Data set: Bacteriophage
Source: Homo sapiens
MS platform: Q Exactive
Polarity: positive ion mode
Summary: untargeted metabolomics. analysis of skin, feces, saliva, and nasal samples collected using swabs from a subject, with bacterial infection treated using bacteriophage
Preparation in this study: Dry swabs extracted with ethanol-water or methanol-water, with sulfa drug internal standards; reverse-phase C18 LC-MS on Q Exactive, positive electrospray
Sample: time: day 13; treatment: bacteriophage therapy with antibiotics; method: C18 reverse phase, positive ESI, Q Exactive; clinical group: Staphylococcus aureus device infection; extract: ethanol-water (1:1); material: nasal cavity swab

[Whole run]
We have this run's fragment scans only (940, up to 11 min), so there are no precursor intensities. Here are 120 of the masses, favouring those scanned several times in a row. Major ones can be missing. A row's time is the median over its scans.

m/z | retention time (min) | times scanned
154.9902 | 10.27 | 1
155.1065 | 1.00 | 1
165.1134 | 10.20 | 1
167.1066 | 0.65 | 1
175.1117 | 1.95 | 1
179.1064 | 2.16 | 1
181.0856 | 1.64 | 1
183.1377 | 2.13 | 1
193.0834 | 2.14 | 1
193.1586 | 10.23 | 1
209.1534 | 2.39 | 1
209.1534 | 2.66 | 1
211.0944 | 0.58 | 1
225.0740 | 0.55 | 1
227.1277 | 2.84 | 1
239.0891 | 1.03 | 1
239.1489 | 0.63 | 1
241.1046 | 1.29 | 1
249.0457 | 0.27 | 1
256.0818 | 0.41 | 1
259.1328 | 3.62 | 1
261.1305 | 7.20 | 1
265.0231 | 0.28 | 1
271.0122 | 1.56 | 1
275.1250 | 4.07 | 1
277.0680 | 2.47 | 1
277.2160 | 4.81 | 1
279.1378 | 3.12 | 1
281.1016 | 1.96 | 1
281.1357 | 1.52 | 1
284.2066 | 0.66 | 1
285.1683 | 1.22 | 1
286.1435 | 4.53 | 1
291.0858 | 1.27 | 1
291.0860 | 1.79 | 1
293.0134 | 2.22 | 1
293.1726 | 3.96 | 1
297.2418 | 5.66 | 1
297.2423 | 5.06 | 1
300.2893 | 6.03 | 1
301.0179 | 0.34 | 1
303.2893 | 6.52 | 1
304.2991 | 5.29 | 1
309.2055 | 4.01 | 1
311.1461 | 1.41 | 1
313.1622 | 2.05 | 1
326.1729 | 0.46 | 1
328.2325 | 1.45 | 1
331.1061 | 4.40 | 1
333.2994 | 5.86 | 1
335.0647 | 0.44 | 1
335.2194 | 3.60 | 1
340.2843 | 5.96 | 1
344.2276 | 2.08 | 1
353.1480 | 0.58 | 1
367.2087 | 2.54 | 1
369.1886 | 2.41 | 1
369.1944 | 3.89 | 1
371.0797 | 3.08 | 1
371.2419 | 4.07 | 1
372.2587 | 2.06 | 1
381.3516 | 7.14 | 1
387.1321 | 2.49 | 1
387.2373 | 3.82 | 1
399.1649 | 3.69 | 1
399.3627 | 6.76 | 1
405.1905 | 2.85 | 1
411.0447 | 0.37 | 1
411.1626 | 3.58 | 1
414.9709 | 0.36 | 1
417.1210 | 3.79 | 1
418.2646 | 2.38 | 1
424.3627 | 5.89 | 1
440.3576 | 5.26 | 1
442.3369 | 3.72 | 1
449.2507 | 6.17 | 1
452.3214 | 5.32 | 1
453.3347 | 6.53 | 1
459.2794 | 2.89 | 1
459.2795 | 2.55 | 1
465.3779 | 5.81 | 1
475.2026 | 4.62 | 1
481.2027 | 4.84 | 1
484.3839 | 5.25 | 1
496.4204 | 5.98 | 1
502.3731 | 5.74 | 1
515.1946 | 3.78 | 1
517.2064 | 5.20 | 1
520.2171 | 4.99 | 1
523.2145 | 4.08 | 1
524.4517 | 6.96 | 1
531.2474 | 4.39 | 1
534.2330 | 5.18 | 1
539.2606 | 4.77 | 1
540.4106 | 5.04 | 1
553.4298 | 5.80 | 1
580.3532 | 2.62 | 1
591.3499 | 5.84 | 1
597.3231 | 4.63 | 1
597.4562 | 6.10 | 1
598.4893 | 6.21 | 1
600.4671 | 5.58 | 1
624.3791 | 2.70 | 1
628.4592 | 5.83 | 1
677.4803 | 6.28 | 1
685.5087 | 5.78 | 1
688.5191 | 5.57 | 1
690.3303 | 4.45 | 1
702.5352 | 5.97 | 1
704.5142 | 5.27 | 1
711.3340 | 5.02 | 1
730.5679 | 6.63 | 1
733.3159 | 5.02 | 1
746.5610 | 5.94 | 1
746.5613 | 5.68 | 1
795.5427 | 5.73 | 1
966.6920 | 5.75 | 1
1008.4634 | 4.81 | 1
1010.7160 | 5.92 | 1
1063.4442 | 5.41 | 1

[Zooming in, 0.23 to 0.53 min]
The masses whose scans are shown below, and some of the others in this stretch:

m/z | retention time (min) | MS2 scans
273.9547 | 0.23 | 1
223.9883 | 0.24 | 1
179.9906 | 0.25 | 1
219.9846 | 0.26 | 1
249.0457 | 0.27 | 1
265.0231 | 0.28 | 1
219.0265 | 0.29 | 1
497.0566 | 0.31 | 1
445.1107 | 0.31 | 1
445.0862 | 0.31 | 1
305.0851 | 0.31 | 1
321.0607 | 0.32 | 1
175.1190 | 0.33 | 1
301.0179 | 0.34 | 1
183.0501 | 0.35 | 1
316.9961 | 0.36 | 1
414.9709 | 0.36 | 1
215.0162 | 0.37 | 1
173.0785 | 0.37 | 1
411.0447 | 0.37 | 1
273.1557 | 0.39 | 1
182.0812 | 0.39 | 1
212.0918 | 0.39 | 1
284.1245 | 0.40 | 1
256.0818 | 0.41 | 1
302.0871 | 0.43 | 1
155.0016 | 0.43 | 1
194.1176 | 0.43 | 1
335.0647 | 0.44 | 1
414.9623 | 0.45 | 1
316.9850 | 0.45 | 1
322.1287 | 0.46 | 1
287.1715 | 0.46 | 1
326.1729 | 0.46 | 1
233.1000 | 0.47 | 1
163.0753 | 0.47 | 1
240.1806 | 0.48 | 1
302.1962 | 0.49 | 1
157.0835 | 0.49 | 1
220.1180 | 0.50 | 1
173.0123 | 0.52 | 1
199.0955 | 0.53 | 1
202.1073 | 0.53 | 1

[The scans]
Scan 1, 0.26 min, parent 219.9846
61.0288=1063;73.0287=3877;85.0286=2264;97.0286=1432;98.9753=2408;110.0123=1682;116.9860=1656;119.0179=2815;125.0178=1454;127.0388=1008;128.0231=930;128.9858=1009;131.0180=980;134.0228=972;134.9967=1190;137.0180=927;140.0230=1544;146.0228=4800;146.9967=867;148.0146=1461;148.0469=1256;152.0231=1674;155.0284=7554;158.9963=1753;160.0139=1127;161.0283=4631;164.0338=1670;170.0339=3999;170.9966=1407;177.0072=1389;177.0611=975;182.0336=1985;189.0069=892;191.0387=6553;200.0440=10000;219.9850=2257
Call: No annotation.

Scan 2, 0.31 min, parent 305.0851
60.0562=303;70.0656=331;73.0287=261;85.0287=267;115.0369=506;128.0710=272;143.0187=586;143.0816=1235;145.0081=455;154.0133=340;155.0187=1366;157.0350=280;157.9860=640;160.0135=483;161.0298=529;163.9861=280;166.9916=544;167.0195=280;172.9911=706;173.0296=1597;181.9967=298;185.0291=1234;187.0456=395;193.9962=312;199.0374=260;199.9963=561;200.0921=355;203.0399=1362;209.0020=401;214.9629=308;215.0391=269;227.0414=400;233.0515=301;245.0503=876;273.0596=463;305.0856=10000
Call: Mass differences fit CH4O to 273.0596. By mass alone: 154.0133 C6H4NO4+, 143.0816 C6H11N2O2+, 128.0710 C6H10NO2+, 85.0287 C4H5O2+, 73.0287 C3H5O2+, 70.0656 C4H8N+. Possible markers: 70.0656 (proline immonium).

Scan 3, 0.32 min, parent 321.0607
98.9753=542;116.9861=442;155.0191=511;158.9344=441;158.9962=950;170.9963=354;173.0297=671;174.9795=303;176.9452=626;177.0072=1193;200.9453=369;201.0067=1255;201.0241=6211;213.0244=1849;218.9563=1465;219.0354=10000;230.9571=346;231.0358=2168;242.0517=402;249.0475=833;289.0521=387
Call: Reads as metal adduct ion. (p = 0.50)

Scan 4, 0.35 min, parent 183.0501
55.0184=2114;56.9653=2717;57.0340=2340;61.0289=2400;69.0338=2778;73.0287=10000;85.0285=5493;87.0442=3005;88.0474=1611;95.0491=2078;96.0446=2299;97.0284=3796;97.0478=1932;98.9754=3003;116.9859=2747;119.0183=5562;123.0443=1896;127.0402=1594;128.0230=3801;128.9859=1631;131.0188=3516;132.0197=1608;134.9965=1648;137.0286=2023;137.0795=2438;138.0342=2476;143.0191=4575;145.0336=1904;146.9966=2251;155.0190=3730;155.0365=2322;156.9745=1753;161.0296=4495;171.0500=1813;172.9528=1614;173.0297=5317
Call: Mass differences fit C2H4 to 155.0190. By mass alone: 73.0287 C3H5O2+, 61.0289 C2H5O2+.

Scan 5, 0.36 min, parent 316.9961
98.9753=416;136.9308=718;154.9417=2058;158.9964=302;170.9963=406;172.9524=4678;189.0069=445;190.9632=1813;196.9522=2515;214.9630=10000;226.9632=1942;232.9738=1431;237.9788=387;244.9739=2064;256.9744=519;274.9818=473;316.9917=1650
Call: Reads as inorganic or metal-containing ion. (p = 0.80)

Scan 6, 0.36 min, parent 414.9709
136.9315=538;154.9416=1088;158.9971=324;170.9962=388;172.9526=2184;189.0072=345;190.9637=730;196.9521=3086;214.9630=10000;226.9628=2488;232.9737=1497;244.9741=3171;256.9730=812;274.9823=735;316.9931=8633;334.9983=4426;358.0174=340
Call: Reads as inorganic or metal-containing ion. (p = 0.80)

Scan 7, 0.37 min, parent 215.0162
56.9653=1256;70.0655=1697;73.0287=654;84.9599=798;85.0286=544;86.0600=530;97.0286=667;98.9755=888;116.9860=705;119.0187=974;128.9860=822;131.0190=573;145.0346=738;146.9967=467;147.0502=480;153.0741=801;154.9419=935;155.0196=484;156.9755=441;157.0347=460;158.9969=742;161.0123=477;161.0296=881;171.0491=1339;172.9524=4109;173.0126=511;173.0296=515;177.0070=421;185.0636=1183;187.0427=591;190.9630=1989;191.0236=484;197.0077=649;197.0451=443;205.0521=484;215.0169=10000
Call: By mass alone: 85.0286 C4H5O2+, 73.0287 C3H5O2+.

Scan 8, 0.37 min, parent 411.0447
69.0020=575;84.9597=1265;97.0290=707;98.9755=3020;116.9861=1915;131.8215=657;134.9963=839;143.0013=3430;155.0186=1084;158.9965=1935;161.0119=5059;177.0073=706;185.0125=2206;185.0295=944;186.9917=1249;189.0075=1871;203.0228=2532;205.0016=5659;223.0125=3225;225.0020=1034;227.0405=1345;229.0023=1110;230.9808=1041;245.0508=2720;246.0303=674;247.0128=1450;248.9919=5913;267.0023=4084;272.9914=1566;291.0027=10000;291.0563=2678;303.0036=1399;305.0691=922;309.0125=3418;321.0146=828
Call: Mass differences fit C6H10O5 to 248.9919, C6H12O6 to 230.9808.

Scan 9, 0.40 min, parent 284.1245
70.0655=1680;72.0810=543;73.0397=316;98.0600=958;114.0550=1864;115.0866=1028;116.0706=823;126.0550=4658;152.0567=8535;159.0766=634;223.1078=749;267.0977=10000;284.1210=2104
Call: Mass differences fit NH3 to 267.0977. By mass alone: 159.0766 C6H11N2O3+, 126.0550 C6H8NO2+, 116.0706 C5H10NO2+, 115.0866 C5H11N2O+, 114.0550 C5H8NO2+, 98.0600 C5H8NO+, 72.0810 C4H10N+, 70.0655 C4H8N+. Possible markers: 70.0655 (proline immonium).

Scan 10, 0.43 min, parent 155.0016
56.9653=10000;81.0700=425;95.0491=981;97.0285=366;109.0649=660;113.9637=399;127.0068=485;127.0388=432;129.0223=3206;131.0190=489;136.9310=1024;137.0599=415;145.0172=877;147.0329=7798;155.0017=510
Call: Likely calcium adduct ion: CaC5H7O3+. (p = 0.52)

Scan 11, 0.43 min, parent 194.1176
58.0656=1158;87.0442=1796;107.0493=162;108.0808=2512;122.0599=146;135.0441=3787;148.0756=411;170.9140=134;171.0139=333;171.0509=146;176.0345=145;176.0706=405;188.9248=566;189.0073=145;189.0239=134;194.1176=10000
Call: Ion C11H16NO2+, likely [M+H]+ of C11H15NO2; structure open. (p = 0.83).
Peaks: m/z 58.0656 C3H8N+ loss of C8H8O2 | m/z 87.0442 C4H7O2+ loss of C7H9N | m/z 107.0493 C7H7O+ loss of C4H9NO | m/z 108.0808 C7H10N+ loss of C4H6O2 | m/z 135.0441 C8H7O2+ loss of C3H9N | m/z 148.0756 C9H10NO+ loss of C2H6O | m/z 194.1176 precursor

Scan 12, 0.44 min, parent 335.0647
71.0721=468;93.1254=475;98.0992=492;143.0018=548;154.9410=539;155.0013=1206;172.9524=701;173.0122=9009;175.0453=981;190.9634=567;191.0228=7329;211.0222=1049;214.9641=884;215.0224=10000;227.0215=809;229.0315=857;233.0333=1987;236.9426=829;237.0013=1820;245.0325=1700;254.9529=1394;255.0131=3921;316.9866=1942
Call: Mass differences fit C6H10O5 to 173.0122, C6H12O6 to 155.0013.

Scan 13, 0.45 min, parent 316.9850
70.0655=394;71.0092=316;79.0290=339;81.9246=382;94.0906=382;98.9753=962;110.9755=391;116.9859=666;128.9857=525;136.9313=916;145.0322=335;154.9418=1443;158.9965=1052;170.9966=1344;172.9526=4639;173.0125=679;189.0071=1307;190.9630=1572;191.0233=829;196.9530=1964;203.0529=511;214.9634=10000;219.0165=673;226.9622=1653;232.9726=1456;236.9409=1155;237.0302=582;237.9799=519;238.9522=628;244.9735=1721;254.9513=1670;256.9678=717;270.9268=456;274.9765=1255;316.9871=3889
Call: Reads as inorganic or metal-containing ion. (p = 0.80)

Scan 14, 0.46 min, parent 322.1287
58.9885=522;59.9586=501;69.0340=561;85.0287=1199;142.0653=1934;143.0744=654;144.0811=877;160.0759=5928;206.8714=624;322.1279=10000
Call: Ion C16H20NO6+, likely [M+H]+ of C16H19NO6; structure open. (p = 0.84).
Peaks: m/z 69.0340 C4H5O+ | m/z 85.0287 C4H5O2+ | m/z 142.0653 C10H8N+ loss of C6H12O6 | m/z 144.0811 C10H10N+ loss of C6H10O6 | m/z 160.0759 C10H10NO+ loss of C6H10O5 | m/z 322.1279 precursor

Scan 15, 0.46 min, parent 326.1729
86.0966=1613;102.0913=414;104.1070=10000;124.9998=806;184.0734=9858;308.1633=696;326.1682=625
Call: Ion C13H29NO6P+, likely [M+H]+ of C13H28NO6P; structure open. (p = 0.76).
Peaks: m/z 86.0966 C5H12N+ | m/z 102.0913 C5H12NO+ | m/z 104.1070 C5H14NO+ | m/z 124.9998 C2H6O4P+ | m/z 184.0734 C5H15NO4P+ loss of C8H14O2

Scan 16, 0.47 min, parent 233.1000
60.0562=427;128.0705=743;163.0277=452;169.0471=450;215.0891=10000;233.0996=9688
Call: Ion formula probably C8H18NaO6+. A better scan would help confirm this. (p = 0.82).
Peaks: m/z 215.0891 C8H16NaO5+ loss of H2O | m/z 233.0996 precursor

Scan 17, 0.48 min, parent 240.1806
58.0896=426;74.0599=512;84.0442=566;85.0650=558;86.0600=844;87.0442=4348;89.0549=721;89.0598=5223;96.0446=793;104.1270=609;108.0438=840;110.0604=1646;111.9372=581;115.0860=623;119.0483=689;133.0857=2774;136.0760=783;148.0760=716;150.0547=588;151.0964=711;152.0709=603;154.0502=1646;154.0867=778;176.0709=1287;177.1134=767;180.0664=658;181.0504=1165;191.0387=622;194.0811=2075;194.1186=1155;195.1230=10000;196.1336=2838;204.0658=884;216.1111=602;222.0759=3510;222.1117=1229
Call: Ion formula probably C10H26NO5+. (p = 0.59).
Peaks: m/z 85.0650 C5H9O+ | m/z 87.0442 C4H7O2+ | m/z 89.0598 C4H9O2+ | m/z 151.0964 C6H15O4+ loss of C4H11NO | m/z 195.1230 C8H19O5+ loss of C2H7N

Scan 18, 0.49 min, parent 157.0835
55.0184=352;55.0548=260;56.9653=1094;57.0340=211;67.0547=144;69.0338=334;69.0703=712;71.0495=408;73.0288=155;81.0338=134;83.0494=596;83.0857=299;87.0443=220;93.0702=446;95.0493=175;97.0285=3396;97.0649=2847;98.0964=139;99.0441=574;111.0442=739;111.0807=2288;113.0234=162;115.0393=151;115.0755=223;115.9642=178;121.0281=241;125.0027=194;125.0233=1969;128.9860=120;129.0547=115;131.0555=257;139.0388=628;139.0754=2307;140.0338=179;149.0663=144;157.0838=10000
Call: Ion formula probably C6H14NaO3+. The call may need more than this one scan.

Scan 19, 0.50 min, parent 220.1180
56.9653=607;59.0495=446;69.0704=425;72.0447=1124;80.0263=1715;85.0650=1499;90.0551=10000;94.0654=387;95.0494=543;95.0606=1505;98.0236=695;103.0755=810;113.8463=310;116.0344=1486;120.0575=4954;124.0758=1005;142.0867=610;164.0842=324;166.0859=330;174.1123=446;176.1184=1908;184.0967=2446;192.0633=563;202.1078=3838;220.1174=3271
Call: [M+H]+ of C9H17NO5, probably pantothenic acid, CC(C)(CO)C(O)C(=O)NCCC(=O)O. (p = 0.82).
Peaks: m/z 59.0495 C3H7O+ loss of C6H11NO4 | m/z 69.0704 C5H9+ loss of C4H9NO5 | m/z 72.0447 C3H6NO+ loss of C6H12O4 | m/z 80.0263 C5H4O+• | m/z 85.0650 C5H9O+ loss of C4H9NO4 | m/z 90.0551 C3H8NO2+ loss of C6H10O3 | m/z 95.0494 C6H7O+ | m/z 98.0236 C4H4NO2+ | m/z 103.0755 C5H11O2+ loss of C4H7NO3 | m/z 116.0344 C4H6NO3+ loss of C5H12O2 | m/z 120.0575 C8H8O+• | m/z 124.0758 C7H10NO+ | m/z 142.0867 C7H12NO2+ loss of C2H6O3 | m/z 174.1123 C8H16NO3+ loss of CH2O2 | m/z 184.0967 C9H14NO3+ loss of 2 H2O | m/z 202.1078 C9H16NO4+ loss of H2O | m/z 220.1174 precursor
Possible structures for C9H17NO5 [M+H]+ (probability): pantothenic acid, CC(C)(CO)C(O)C(=O)NCCC(=O)O: 82% | something else: 18%

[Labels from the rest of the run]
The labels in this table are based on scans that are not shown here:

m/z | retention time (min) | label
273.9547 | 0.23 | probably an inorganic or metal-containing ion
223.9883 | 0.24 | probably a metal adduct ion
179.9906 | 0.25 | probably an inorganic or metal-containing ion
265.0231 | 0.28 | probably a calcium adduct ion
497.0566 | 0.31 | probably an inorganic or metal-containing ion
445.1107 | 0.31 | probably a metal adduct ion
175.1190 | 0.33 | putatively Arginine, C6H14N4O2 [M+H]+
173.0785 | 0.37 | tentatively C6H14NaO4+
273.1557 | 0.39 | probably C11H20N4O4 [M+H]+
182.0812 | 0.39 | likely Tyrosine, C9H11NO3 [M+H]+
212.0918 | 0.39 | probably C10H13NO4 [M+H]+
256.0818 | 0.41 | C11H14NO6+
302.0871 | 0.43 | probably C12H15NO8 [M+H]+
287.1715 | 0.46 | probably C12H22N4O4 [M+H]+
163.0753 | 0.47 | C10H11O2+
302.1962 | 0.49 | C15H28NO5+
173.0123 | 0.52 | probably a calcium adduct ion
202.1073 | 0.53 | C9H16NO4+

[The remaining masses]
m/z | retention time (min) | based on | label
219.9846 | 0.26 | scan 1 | unassigned
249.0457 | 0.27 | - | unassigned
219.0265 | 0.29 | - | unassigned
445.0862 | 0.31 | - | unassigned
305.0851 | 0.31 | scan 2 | unassigned
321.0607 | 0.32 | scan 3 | probably a metal adduct ion
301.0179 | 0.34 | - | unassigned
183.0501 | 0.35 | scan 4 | unassigned
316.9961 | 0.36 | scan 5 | probably an inorganic or metal-containing ion
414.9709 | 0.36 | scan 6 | probably an inorganic or metal-containing ion
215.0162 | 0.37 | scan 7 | unassigned
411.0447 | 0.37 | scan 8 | unassigned
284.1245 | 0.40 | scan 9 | unassigned
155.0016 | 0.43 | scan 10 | probably a calcium adduct ion
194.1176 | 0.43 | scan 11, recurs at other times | probably C11H15NO2 [M+H]+ (perhaps background, or a peak's tail)
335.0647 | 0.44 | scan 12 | unassigned
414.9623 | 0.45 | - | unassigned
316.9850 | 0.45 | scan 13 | probably an inorganic or metal-containing ion
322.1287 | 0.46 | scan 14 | probably C16H19NO6 [M+H]+
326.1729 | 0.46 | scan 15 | probably C13H28NO6P [M+H]+
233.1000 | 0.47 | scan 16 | tentatively C8H18NaO6+
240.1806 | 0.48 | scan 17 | tentatively C10H26NO5+
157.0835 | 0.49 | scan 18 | tentatively C6H14NaO3+
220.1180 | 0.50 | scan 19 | likely pantothenic acid, C9H17NO5 [M+H]+
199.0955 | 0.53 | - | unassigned